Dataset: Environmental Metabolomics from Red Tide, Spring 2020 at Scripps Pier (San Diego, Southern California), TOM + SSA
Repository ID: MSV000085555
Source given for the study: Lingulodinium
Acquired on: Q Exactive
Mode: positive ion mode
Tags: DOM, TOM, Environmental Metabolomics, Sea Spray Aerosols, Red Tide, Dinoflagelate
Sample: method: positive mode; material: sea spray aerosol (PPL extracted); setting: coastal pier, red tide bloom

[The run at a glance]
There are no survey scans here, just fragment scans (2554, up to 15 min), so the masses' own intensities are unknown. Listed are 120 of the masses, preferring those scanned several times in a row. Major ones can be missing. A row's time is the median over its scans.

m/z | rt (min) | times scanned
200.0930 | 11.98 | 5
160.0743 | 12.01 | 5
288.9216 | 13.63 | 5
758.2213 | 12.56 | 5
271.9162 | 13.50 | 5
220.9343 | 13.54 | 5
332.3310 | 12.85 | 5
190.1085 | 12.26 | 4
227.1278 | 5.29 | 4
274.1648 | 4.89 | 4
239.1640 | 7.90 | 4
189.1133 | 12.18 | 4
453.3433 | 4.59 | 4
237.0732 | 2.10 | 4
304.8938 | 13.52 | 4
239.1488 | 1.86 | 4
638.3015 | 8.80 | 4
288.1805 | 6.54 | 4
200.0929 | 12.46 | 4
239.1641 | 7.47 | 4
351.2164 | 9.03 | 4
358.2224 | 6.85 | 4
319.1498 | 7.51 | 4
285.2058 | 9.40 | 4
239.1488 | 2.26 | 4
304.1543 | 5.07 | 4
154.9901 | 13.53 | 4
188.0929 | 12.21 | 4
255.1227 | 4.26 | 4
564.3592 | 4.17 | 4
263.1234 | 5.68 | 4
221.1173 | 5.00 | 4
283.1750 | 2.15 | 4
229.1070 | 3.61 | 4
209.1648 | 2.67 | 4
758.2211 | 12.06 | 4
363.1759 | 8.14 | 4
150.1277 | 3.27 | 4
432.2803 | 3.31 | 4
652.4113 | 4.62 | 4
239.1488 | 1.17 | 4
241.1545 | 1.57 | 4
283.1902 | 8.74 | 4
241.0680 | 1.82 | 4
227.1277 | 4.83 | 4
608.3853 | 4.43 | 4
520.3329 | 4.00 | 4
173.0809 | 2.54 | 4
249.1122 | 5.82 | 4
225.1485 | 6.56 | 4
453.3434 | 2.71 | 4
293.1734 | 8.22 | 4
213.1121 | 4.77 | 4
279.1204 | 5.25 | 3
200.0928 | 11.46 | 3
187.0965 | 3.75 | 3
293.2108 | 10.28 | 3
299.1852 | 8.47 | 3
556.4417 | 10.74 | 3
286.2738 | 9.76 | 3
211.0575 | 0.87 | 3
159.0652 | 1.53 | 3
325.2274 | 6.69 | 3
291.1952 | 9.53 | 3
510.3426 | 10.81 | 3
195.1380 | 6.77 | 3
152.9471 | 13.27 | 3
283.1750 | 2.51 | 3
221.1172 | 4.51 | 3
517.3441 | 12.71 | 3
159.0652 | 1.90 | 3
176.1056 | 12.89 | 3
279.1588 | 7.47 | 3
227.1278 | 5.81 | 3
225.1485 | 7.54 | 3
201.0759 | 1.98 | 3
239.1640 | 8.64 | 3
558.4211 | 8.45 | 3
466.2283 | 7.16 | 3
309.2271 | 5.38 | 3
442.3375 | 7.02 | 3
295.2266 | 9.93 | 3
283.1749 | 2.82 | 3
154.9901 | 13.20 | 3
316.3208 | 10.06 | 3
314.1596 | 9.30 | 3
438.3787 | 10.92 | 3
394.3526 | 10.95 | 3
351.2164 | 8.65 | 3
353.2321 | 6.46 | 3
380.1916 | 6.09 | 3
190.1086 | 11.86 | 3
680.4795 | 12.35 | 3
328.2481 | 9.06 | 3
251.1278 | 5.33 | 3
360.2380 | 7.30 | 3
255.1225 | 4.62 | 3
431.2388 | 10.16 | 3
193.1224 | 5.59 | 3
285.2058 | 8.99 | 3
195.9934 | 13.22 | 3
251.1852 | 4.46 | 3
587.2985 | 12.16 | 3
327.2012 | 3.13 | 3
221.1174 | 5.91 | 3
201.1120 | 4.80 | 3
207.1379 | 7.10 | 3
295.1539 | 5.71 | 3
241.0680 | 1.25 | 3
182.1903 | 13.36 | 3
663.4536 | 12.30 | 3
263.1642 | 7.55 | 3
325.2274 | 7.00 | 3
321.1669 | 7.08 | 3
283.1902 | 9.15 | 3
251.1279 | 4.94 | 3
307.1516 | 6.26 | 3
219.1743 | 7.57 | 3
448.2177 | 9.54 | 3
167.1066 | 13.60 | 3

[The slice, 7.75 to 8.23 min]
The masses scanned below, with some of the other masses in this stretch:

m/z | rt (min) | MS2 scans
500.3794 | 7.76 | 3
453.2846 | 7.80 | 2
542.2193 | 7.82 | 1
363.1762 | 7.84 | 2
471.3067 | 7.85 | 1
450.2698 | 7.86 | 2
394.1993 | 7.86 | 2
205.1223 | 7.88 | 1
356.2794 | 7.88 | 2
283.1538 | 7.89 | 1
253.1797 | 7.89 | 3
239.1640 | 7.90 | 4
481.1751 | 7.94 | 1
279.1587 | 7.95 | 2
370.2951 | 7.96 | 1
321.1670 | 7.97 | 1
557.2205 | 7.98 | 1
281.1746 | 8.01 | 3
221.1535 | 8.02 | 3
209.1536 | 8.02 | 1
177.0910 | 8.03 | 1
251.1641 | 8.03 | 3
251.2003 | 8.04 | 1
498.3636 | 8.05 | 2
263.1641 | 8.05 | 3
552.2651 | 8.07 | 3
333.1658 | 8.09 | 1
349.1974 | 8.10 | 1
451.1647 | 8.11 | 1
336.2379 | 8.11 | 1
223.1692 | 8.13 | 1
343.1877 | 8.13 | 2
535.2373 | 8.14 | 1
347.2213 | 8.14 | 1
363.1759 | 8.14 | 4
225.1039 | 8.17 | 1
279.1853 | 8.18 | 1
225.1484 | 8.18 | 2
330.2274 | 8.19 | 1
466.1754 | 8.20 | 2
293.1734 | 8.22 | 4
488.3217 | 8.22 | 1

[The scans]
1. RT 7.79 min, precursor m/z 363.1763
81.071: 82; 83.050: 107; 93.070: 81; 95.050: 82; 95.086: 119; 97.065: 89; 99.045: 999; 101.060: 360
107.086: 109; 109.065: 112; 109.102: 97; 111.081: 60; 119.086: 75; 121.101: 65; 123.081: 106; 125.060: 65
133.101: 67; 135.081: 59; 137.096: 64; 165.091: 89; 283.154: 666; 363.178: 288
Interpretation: Best ion formula, uncertain: C18H28NaO6+. Another ion of the same compound would help confirm this.
Annotated peaks:
363.178 = C18H28NaO6+ precursor
283.154 = C15H23O5+ (loss of C3H5NaO)
165.091 = C10H13O2+
137.096 = C9H13O+
125.060 = C7H9O2+
119.086 = C9H11+
111.081 = C7H11O+
109.102 = C8H13+
109.065 = C7H9O+
107.086 = C8H11+
101.060 = C5H9O2+
99.045 = C5H7O2+
97.065 = C6H9O+
95.086 = C7H11+
95.050 = C6H7O+
93.070 = C7H9+
83.050 = C5H7O+
81.071 = C6H9+

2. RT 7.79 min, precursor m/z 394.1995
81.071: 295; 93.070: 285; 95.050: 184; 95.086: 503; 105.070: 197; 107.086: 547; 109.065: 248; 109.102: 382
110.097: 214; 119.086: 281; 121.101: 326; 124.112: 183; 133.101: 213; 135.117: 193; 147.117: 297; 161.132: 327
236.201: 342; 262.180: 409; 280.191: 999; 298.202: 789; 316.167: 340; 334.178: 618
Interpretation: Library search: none. No confident formula. Neutral losses: C2H4O2 to 334.178. Fragments with one fitting formula: 161.132 C12H17+, 147.117 C11H15+, 135.117 C10H15+, 124.112 C8H14N+, 119.086 C9H11+, 110.097 C7H12N+, 109.102 C8H13+, 109.065 C7H9O+, 107.086 C8H11+, 105.070 C8H9+, 95.086 C7H11+, 95.050 C6H7O+, 93.070 C7H9+, 81.071 C6H9+.

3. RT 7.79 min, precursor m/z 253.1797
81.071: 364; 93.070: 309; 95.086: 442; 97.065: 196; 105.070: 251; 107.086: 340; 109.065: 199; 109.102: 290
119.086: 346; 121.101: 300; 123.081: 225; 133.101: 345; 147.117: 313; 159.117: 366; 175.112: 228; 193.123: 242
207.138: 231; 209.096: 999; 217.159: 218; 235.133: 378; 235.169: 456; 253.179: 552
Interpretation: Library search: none. No confident formula. Neutral losses: H2O to 235.169, 2 H2O to 217.159, C2H6O to 207.138. Fragments with one fitting formula: 147.117 C11H15+, 119.086 C9H11+, 109.102 C8H13+, 109.065 C7H9O+, 107.086 C8H11+, 105.070 C8H9+, 97.065 C6H9O+, 95.086 C7H11+, 93.070 C7H9+, 81.071 C6H9+.

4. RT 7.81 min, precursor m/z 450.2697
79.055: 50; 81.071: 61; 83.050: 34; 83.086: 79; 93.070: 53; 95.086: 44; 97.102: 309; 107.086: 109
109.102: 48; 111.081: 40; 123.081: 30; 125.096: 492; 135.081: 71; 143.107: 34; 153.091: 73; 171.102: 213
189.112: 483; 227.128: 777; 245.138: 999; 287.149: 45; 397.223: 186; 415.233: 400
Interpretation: Best ion formula, uncertain: C21H40NO9+.
Annotated peaks:
415.233 = C21H35O8+ (loss of H2O + NH3)
397.223 = C21H33O7+ (loss of 2 H2O + NH3)
287.149 = C14H23O6+
245.138 = C12H21O5+
227.128 = C12H19O4+
189.112 = C9H17O4+
171.102 = C9H15O3+
153.091 = C9H13O2+
125.096 = C8H13O+
109.102 = C8H13+
107.086 = C8H11+
97.102 = C7H13+
95.086 = C7H11+
93.070 = C7H9+
83.086 = C6H11+
81.071 = C6H9+
79.055 = C6H7+

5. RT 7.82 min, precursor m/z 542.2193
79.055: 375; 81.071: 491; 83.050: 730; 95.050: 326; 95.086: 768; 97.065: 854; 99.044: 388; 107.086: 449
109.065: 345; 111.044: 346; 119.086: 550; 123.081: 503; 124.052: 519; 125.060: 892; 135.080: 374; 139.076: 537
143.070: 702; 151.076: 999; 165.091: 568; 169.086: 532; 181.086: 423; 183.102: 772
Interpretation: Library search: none. Candidate ion formulas, none certain: C20H36N3O14+, score 0.22; C29H36NO7S+, score 0.08. Fragments with one fitting formula: 143.070 C7H11O3+, 125.060 C7H9O2+, 119.086 C9H11+, 111.044 C6H7O2+, 109.065 C7H9O+, 107.086 C8H11+, 99.044 C5H7O2+, 97.065 C6H9O+, 95.086 C7H11+, 95.050 C6H7O+, 83.050 C5H7O+, 81.071 C6H9+, 79.055 C6H7+.

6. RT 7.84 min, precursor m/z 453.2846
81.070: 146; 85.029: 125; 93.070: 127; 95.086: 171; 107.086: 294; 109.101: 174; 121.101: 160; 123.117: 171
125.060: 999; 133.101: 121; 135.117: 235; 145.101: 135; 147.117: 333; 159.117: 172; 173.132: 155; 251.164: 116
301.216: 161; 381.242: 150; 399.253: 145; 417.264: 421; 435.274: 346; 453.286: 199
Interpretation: Ion formula C25H41O7+; adduct and structure open.
Annotated peaks:
453.286 = C25H41O7+ precursor
435.274 = C25H39O6+ (loss of H2O)
417.264 = C25H37O5+ (loss of 2 H2O)
399.253 = C25H35O4+ (loss of 3 H2O)
381.242 = C25H33O3+
301.216 = C20H29O2+
251.164 = C15H23O3+
173.132 = C13H17+
159.117 = C12H15+
147.117 = C11H15+
145.101 = C11H13+
135.117 = C10H15+
125.060 = C7H9O2+
123.117 = C9H15+
109.101 = C8H13+
107.086 = C8H11+
95.086 = C7H11+
93.070 = C7H9+
85.029 = C4H5O2+
81.070 = C6H9+

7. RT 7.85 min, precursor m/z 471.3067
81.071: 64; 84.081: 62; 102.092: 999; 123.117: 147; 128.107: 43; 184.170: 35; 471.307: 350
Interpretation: Best ion formula, uncertain: C24H43N2O7+.
Annotated peaks:
471.307 = C24H43N2O7+ precursor
128.107 = C7H14NO+
123.117 = C9H15+
102.092 = C5H12NO+
84.081 = C5H10N+
81.071 = C6H9+

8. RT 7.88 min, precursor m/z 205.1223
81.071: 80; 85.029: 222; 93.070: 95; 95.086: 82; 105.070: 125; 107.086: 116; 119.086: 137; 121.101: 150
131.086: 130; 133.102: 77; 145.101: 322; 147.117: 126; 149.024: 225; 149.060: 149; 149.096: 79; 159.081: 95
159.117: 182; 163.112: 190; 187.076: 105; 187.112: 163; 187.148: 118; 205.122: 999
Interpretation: Ion formula C13H17O2+; adduct and structure open.
Annotated peaks:
205.122 = C13H17O2+ precursor
187.112 = C13H15O+ (loss of H2O)
163.112 = C11H15O+ (loss of C2H2O)
159.117 = C12H15+ (loss of CH2O2)
159.081 = C11H11O+ (loss of C2H6O)
149.060 = C9H9O2+ (loss of C4H8)
147.117 = C11H15+ (loss of C2H2O2)
145.101 = C11H13+ (loss of C2H4O2)
131.086 = C10H11+ (loss of C3H6O2)
119.086 = C9H11+ (loss of C4H6O2)
107.086 = C8H11+ (loss of C5H6O2)
105.070 = C8H9+
95.086 = C7H11+
93.070 = C7H9+
85.029 = C4H5O2+
81.071 = C6H9+

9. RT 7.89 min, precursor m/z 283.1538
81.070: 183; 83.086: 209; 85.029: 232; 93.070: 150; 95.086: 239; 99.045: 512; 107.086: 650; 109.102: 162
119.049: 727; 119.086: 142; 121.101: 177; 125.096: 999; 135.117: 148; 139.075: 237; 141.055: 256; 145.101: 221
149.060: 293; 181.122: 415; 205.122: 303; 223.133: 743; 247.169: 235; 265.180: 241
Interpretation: Likely formula C15H22O5 ([M+H]+, ion C15H23O5+).
Annotated peaks:
223.133 = C13H19O3+ (loss of C2H4O2)
205.122 = C13H17O2+ (loss of C2H6O3)
181.122 = C11H17O2+
149.060 = C9H9O2+
145.101 = C11H13+
141.055 = C7H9O3+
139.075 = C8H11O2+
135.117 = C10H15+
125.096 = C8H13O+
119.086 = C9H11+
119.049 = C8H7O+
109.102 = C8H13+
107.086 = C8H11+
99.045 = C5H7O2+
95.086 = C7H11+
93.070 = C7H9+
85.029 = C4H5O2+
83.086 = C6H11+
81.070 = C6H9+

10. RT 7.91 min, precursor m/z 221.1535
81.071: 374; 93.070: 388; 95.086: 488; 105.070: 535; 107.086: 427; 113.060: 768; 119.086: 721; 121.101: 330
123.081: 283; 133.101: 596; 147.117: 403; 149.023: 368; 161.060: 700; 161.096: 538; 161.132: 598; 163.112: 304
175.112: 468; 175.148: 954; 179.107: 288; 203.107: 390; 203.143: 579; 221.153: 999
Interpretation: Ion formula C14H21O2+; adduct and structure open.
Annotated peaks:
221.153 = C14H21O2+ precursor
203.143 = C14H19O+ (loss of H2O)
179.107 = C11H15O2+ (loss of C3H6)
175.148 = C13H19+ (loss of CH2O2)
175.112 = C12H15O+ (loss of C2H6O)
163.112 = C11H15O+ (loss of C3H6O)
161.132 = C12H17+ (loss of C2H4O2)
161.096 = C11H13O+ (loss of C3H8O)
147.117 = C11H15+ (loss of C3H6O2)
119.086 = C9H11+
113.060 = C6H9O2+
107.086 = C8H11+
105.070 = C8H9+
95.086 = C7H11+
93.070 = C7H9+
81.071 = C6H9+

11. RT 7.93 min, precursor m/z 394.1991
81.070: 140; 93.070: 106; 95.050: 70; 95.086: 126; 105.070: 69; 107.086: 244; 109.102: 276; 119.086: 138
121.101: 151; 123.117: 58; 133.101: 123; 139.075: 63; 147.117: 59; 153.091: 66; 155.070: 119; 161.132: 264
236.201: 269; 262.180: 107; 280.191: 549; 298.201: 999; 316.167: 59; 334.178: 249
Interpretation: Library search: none. Candidate ion formulas, none certain: C17H33NO7P+, score 0.10. Neutral losses: C2H4O2 to 334.178. Fragments with one fitting formula: 161.132 C12H17+, 155.070 C8H11O3+, 147.117 C11H15+, 123.117 C9H15+, 119.086 C9H11+, 109.102 C8H13+, 107.086 C8H11+, 105.070 C8H9+, 95.086 C7H11+, 95.050 C6H7O+, 93.070 C7H9+, 81.070 C6H9+.

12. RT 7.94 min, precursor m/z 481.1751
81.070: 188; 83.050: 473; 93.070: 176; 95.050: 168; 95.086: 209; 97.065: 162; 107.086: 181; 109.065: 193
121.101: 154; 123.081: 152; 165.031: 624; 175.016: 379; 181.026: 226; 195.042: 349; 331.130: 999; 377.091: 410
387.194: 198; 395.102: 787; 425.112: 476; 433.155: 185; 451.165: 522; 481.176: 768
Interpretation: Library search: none. Candidate ion formulas, none certain: C20H35O9P2+, score 0.23. Neutral losses: CH2O to 451.165, C4H8 to 425.112. Fragments with one fitting formula: 109.065 C7H9O+, 107.086 C8H11+, 97.065 C6H9O+, 95.086 C7H11+, 95.050 C6H7O+, 93.070 C7H9+, 83.050 C5H7O+, 81.070 C6H9+.

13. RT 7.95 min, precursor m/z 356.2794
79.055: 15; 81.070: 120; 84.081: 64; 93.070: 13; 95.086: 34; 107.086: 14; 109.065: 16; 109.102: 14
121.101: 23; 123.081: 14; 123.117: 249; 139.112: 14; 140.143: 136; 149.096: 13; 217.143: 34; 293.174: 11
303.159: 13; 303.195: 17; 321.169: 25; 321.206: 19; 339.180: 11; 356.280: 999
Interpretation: Likely formula C20H37NO4 ([M+H]+, ion C20H38NO4+). Likely class: Fatty Acyls.
Annotated peaks:
356.280 = C20H38NO4+ precursor
217.143 = C11H21O4+
140.143 = C9H18N+
139.112 = C9H15O+
123.117 = C9H15+
109.102 = C8H13+
109.065 = C7H9O+
107.086 = C8H11+
95.086 = C7H11+
93.070 = C7H9+
84.081 = C5H10N+
81.070 = C6H9+
79.055 = C6H7+

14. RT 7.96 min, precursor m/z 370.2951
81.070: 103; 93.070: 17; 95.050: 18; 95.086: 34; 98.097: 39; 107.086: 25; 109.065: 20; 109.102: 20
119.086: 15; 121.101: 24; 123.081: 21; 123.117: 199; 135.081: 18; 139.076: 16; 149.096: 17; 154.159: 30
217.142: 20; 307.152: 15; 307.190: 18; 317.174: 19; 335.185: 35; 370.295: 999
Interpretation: Best ion formula, uncertain: C21H40NO4+.
Annotated peaks:
370.295 = C21H40NO4+ precursor
154.159 = C10H20N+
139.076 = C8H11O2+
123.117 = C9H15+
119.086 = C9H11+
109.102 = C8H13+
109.065 = C7H9O+
107.086 = C8H11+
98.097 = C6H12N+
95.086 = C7H11+
95.050 = C6H7O+
93.070 = C7H9+
81.070 = C6H9+

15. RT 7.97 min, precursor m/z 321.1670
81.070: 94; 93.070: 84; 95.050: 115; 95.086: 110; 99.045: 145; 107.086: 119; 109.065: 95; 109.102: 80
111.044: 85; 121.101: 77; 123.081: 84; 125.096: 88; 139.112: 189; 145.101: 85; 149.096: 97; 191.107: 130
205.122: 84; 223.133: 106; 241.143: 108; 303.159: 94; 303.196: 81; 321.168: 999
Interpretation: Likely formula C16H26O5 ([M+Na]+, ion C16H26NaO5+).
Annotated peaks:
321.168 = C16H26NaO5+ precursor
223.133 = C13H19O3+ (loss of C3H7NaO2)
205.122 = C13H17O2+
191.107 = C12H15O2+
145.101 = C11H13+
139.112 = C9H15O+
125.096 = C8H13O+
111.044 = C6H7O2+
109.102 = C8H13+
109.065 = C7H9O+
107.086 = C8H11+
99.045 = C5H7O2+
95.086 = C7H11+
95.050 = C6H7O+
93.070 = C7H9+
81.070 = C6H9+

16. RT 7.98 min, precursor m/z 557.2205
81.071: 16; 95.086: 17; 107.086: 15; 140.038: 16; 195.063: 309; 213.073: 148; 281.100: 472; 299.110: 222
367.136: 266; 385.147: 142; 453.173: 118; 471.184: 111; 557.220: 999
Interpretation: [M+Na]+ of C24H38O13, probably CC(O)CC(=O)OC(C)CC(=O)OC(C)CC(=O)OC(C)CC(=O)OC(C)CC(=O)OC(C)CC(=O)O. Likely class: Carboxylic acids and derivatives.
Structure candidates for C24H38O13 [M+Na]+, most likely first:
79% CC(O)CC(=O)OC(C)CC(=O)OC(C)CC(=O)OC(C)CC(=O)OC(C)CC(=O)OC(C)CC(=O)O
21% something else
Annotated peaks:
557.220 = C24H38NaO13+ precursor
471.184 = C20H32NaO11+ (loss of C4H6O2)
453.173 = C20H30NaO10+
385.147 = C16H26NaO9+
367.136 = C16H24NaO8+
299.110 = C12H20NaO7+
281.100 = C12H18NaO6+
213.073 = C8H14NaO5+
195.063 = C8H12NaO4+

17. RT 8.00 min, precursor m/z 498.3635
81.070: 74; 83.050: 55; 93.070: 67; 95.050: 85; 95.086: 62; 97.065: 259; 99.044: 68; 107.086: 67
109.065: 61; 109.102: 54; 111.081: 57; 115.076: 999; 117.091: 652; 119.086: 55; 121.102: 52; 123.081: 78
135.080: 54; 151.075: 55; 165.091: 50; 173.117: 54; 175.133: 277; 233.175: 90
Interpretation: Likely formula C24H48O9 ([M+NH4]+, ion C24H52NO9+).
Annotated peaks:
233.175 = C12H25O4+
175.133 = C9H19O3+
173.117 = C9H17O3+
165.091 = C10H13O2+
151.075 = C9H11O2+
119.086 = C9H11+
117.091 = C6H13O2+
115.076 = C6H11O2+
111.081 = C7H11O+
109.102 = C8H13+
109.065 = C7H9O+
107.086 = C8H11+
99.044 = C5H7O2+
97.065 = C6H9O+
95.086 = C7H11+
95.050 = C6H7O+
93.070 = C7H9+
83.050 = C5H7O+
81.070 = C6H9+

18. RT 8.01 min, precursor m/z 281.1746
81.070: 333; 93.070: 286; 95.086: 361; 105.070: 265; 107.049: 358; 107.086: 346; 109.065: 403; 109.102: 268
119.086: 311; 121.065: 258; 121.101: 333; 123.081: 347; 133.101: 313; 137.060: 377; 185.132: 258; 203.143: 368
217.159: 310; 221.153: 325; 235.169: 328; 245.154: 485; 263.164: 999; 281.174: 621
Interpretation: Ion formula C16H25O4+; adduct and structure open.
Annotated peaks:
281.174 = C16H25O4+ precursor
263.164 = C16H23O3+ (loss of H2O)
245.154 = C16H21O2+ (loss of 2 H2O)
235.169 = C15H23O2+ (loss of CH2O2)
221.153 = C14H21O2+ (loss of C2H4O2)
217.159 = C15H21O+ (loss of CH2O2 + H2O)
203.143 = C14H19O+ (loss of C2H6O3)
185.132 = C14H17+
137.060 = C8H9O2+
121.065 = C8H9O+
119.086 = C9H11+
109.102 = C8H13+
109.065 = C7H9O+
107.086 = C8H11+
107.049 = C7H7O+
105.070 = C8H9+
95.086 = C7H11+
93.070 = C7H9+
81.070 = C6H9+

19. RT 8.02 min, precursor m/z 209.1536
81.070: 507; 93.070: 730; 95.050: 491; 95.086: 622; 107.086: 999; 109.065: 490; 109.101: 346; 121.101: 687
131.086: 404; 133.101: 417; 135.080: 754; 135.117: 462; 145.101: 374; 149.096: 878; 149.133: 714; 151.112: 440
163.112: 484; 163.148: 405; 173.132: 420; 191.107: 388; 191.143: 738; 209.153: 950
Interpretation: Ion formula C13H21O2+; adduct and structure open.
Annotated peaks:
209.153 = C13H21O2+ precursor
191.143 = C13H19O+ (loss of H2O)
173.132 = C13H17+ (loss of 2 H2O)
163.148 = C12H19+ (loss of CH2O2)
163.112 = C11H15O+ (loss of C2H6O)
151.112 = C10H15O+ (loss of C3H6O)
149.133 = C11H17+ (loss of C2H4O2)
145.101 = C11H13+
135.117 = C10H15+ (loss of C3H6O2)
131.086 = C10H11+
109.101 = C8H13+
109.065 = C7H9O+
107.086 = C8H11+
95.086 = C7H11+
95.050 = C6H7O+
93.070 = C7H9+
81.070 = C6H9+

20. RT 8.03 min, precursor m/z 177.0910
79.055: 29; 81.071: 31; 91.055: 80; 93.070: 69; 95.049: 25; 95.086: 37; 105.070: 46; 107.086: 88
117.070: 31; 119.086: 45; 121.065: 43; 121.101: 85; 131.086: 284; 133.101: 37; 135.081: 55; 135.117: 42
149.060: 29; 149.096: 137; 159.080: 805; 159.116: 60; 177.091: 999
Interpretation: Ion formula C11H13O2+; adduct and structure open. Possibly formed in the source.
Annotated peaks:
177.091 = C11H13O2+ precursor
159.080 = C11H11O+ (loss of H2O)
131.086 = C10H11+ (loss of CH2O2)
121.065 = C8H9O+ (loss of C3H4O)
119.086 = C9H11+ (loss of C2H2O2)
107.086 = C8H11+ (loss of C3H2O2)
105.070 = C8H9+ (loss of C3H4O2)
95.086 = C7H11+ (loss of C4H2O2)
93.070 = C7H9+ (loss of C4H4O2)
91.055 = C7H7+ (loss of C4H6O2)

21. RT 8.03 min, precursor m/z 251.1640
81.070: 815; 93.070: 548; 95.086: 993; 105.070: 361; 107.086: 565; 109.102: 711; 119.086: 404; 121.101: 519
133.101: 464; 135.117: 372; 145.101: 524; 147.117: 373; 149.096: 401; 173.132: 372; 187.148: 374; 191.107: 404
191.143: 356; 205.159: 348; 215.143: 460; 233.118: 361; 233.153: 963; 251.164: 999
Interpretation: Ion formula C15H23O3+; adduct and structure open.
Annotated peaks:
251.164 = C15H23O3+ precursor
233.153 = C15H21O2+ (loss of H2O)
215.143 = C15H19O+ (loss of 2 H2O)
205.159 = C14H21O+ (loss of CH2O2)
191.143 = C13H19O+ (loss of C2H4O2)
191.107 = C12H15O2+ (loss of C3H8O)
187.148 = C14H19+ (loss of CH2O2 + H2O)
173.132 = C13H17+ (loss of C2H6O3)
147.117 = C11H15+
145.101 = C11H13+
135.117 = C10H15+
119.086 = C9H11+
109.102 = C8H13+
107.086 = C8H11+
105.070 = C8H9+
95.086 = C7H11+
93.070 = C7H9+
81.070 = C6H9+

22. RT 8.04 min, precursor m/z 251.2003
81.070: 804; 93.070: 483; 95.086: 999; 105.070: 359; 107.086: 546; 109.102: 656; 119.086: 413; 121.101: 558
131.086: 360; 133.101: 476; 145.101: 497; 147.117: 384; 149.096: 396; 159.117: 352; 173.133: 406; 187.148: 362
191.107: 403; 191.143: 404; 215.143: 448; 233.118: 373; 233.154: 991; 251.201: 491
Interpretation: Ion formula C16H27O2+; adduct and structure open.
Annotated peaks:
251.201 = C16H27O2+ precursor
191.143 = C13H19O+ (loss of C3H8O)
187.148 = C14H19+
173.133 = C13H17+
147.117 = C11H15+
131.086 = C10H11+
119.086 = C9H11+
109.102 = C8H13+
107.086 = C8H11+
105.070 = C8H9+
95.086 = C7H11+
93.070 = C7H9+
81.070 = C6H9+

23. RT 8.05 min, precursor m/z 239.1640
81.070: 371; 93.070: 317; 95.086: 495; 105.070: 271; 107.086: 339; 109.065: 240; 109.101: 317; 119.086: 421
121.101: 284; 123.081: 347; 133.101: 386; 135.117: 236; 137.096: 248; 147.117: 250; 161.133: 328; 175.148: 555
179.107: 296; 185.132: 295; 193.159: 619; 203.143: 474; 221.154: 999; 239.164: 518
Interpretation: Ion formula C14H23O3+; adduct and structure open.
Annotated peaks:
239.164 = C14H23O3+ precursor
221.154 = C14H21O2+ (loss of H2O)
203.143 = C14H19O+ (loss of 2 H2O)
193.159 = C13H21O+ (loss of CH2O2)
185.132 = C14H17+ (loss of 3 H2O)
179.107 = C11H15O2+ (loss of C3H8O)
175.148 = C13H19+ (loss of CH2O2 + H2O)
161.133 = C12H17+ (loss of C2H6O3)
147.117 = C11H15+ (loss of C3H8O3)
137.096 = C9H13O+
135.117 = C10H15+
119.086 = C9H11+
109.101 = C8H13+
109.065 = C7H9O+
107.086 = C8H11+
105.070 = C8H9+
95.086 = C7H11+
93.070 = C7H9+
81.070 = C6H9+

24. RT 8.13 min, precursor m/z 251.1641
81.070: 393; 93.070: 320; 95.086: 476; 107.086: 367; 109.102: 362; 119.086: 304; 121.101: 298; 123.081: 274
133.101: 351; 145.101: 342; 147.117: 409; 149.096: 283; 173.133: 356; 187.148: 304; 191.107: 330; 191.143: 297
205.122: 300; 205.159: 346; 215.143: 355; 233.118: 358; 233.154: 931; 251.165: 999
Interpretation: Ion formula C15H23O3+; adduct and structure open.
Annotated peaks:
251.165 = C15H23O3+ precursor
233.154 = C15H21O2+ (loss of H2O)
215.143 = C15H19O+ (loss of 2 H2O)
205.159 = C14H21O+ (loss of CH2O2)
205.122 = C13H17O2+ (loss of C2H6O)
191.143 = C13H19O+ (loss of C2H4O2)
191.107 = C12H15O2+ (loss of C3H8O)
187.148 = C14H19+ (loss of CH2O2 + H2O)
173.133 = C13H17+ (loss of C2H6O3)
147.117 = C11H15+
145.101 = C11H13+
119.086 = C9H11+
109.102 = C8H13+
107.086 = C8H11+
95.086 = C7H11+
93.070 = C7H9+
81.070 = C6H9+

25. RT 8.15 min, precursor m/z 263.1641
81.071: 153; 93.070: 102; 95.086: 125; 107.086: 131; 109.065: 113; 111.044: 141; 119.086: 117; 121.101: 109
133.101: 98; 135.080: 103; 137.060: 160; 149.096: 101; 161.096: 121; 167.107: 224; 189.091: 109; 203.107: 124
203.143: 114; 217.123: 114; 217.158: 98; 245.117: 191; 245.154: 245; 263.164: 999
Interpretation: Ion formula C16H23O3+; adduct and structure open.
Annotated peaks:
263.164 = C16H23O3+ precursor
245.154 = C16H21O2+ (loss of H2O)
217.158 = C15H21O+ (loss of CH2O2)
217.123 = C14H17O2+ (loss of C2H6O)
203.143 = C14H19O+ (loss of C2H4O2)
203.107 = C13H15O2+ (loss of C3H8O)
189.091 = C12H13O2+ (loss of C4H10O)
167.107 = C10H15O2+ (loss of C6H8O)
161.096 = C11H13O+
137.060 = C8H9O2+
119.086 = C9H11+
111.044 = C6H7O2+
109.065 = C7H9O+
107.086 = C8H11+
95.086 = C7H11+
93.070 = C7H9+
81.071 = C6H9+

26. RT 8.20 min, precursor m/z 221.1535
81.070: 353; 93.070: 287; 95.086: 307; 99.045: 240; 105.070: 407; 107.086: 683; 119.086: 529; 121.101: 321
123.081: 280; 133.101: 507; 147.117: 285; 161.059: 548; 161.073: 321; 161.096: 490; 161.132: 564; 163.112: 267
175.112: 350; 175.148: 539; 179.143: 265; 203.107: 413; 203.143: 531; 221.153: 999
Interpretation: Ion formula C14H21O2+; adduct and structure open.
Annotated peaks:
221.153 = C14H21O2+ precursor
203.143 = C14H19O+ (loss of H2O)
179.143 = C12H19O+ (loss of C2H2O)
175.148 = C13H19+ (loss of CH2O2)
175.112 = C12H15O+ (loss of C2H6O)
163.112 = C11H15O+ (loss of C3H6O)
161.132 = C12H17+ (loss of C2H4O2)
161.096 = C11H13O+ (loss of C3H8O)
147.117 = C11H15+ (loss of C3H6O2)
119.086 = C9H11+
107.086 = C8H11+
105.070 = C8H9+
99.045 = C5H7O2+
95.086 = C7H11+
93.070 = C7H9+
81.070 = C6H9+

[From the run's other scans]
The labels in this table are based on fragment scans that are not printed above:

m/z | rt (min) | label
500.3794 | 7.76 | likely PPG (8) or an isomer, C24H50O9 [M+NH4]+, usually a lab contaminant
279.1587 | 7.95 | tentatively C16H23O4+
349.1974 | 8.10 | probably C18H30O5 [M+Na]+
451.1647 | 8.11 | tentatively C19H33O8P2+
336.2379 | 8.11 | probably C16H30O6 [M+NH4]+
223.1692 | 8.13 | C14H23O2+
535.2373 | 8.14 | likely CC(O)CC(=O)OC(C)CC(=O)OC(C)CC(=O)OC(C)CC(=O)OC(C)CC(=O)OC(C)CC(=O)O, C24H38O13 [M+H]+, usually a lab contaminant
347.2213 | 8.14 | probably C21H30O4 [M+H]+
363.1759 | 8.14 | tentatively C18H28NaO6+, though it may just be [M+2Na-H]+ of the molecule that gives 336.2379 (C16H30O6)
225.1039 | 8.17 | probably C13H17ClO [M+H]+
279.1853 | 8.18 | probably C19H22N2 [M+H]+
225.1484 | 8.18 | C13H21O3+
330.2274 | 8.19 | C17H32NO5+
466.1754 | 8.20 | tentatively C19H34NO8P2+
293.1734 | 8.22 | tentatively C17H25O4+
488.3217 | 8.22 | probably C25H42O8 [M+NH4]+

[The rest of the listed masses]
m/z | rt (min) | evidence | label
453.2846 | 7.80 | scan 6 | C25H41O7+
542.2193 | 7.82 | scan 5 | not assigned
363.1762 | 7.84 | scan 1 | tentatively C18H28NaO6+
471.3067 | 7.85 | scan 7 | tentatively C24H43N2O7+
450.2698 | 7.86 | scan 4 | tentatively C21H40NO9+
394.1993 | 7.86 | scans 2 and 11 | not assigned
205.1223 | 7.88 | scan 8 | C13H17O2+
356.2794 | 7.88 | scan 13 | probably C20H37NO4 [M+H]+
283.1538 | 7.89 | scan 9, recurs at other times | probably C15H22O5 [M+H]+ (perhaps background, or a peak's tail)
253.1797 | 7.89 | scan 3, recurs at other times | not assigned (perhaps background, or a peak's tail)
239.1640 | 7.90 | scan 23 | C14H23O3+
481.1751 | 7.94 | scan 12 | not assigned
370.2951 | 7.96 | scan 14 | tentatively C21H40NO4+
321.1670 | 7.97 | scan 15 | probably C16H26O5 [M+Na]+
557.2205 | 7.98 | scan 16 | likely CC(O)CC(=O)OC(C)CC(=O)OC(C)CC(=O)OC(C)CC(=O)OC(C)CC(=O)OC(C)CC(=O)O, C24H38O13 [M+Na]+, usually a lab contaminant
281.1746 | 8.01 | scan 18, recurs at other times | C16H25O4+ (perhaps background, or a peak's tail)
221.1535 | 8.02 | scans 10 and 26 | C14H21O2+
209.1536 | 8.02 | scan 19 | C13H21O2+
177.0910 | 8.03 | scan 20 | C11H13O2+
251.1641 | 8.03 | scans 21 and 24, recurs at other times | C15H23O3+ (perhaps background, or a peak's tail)
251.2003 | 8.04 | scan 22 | C16H27O2+
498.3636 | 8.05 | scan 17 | probably C24H48O9 [M+NH4]+
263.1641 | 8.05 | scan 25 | C16H23O3+
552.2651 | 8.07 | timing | probably [M+NH4]+ of the molecule that gives 535.2373 (C24H38O13), usually a lab contaminant
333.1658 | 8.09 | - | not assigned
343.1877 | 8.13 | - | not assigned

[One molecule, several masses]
- At 8.14 min, 2 masses probably come from one molecule, likely CC(O)CC(=O)OC(C)CC(=O)OC(C)CC(=O)OC(C)CC(=O)OC(C)CC(=O)OC(C)CC(=O)O (C24H38O13), usually a lab contaminant: 535.2373 [M+H]+ and 552.2651 [M+NH4]+.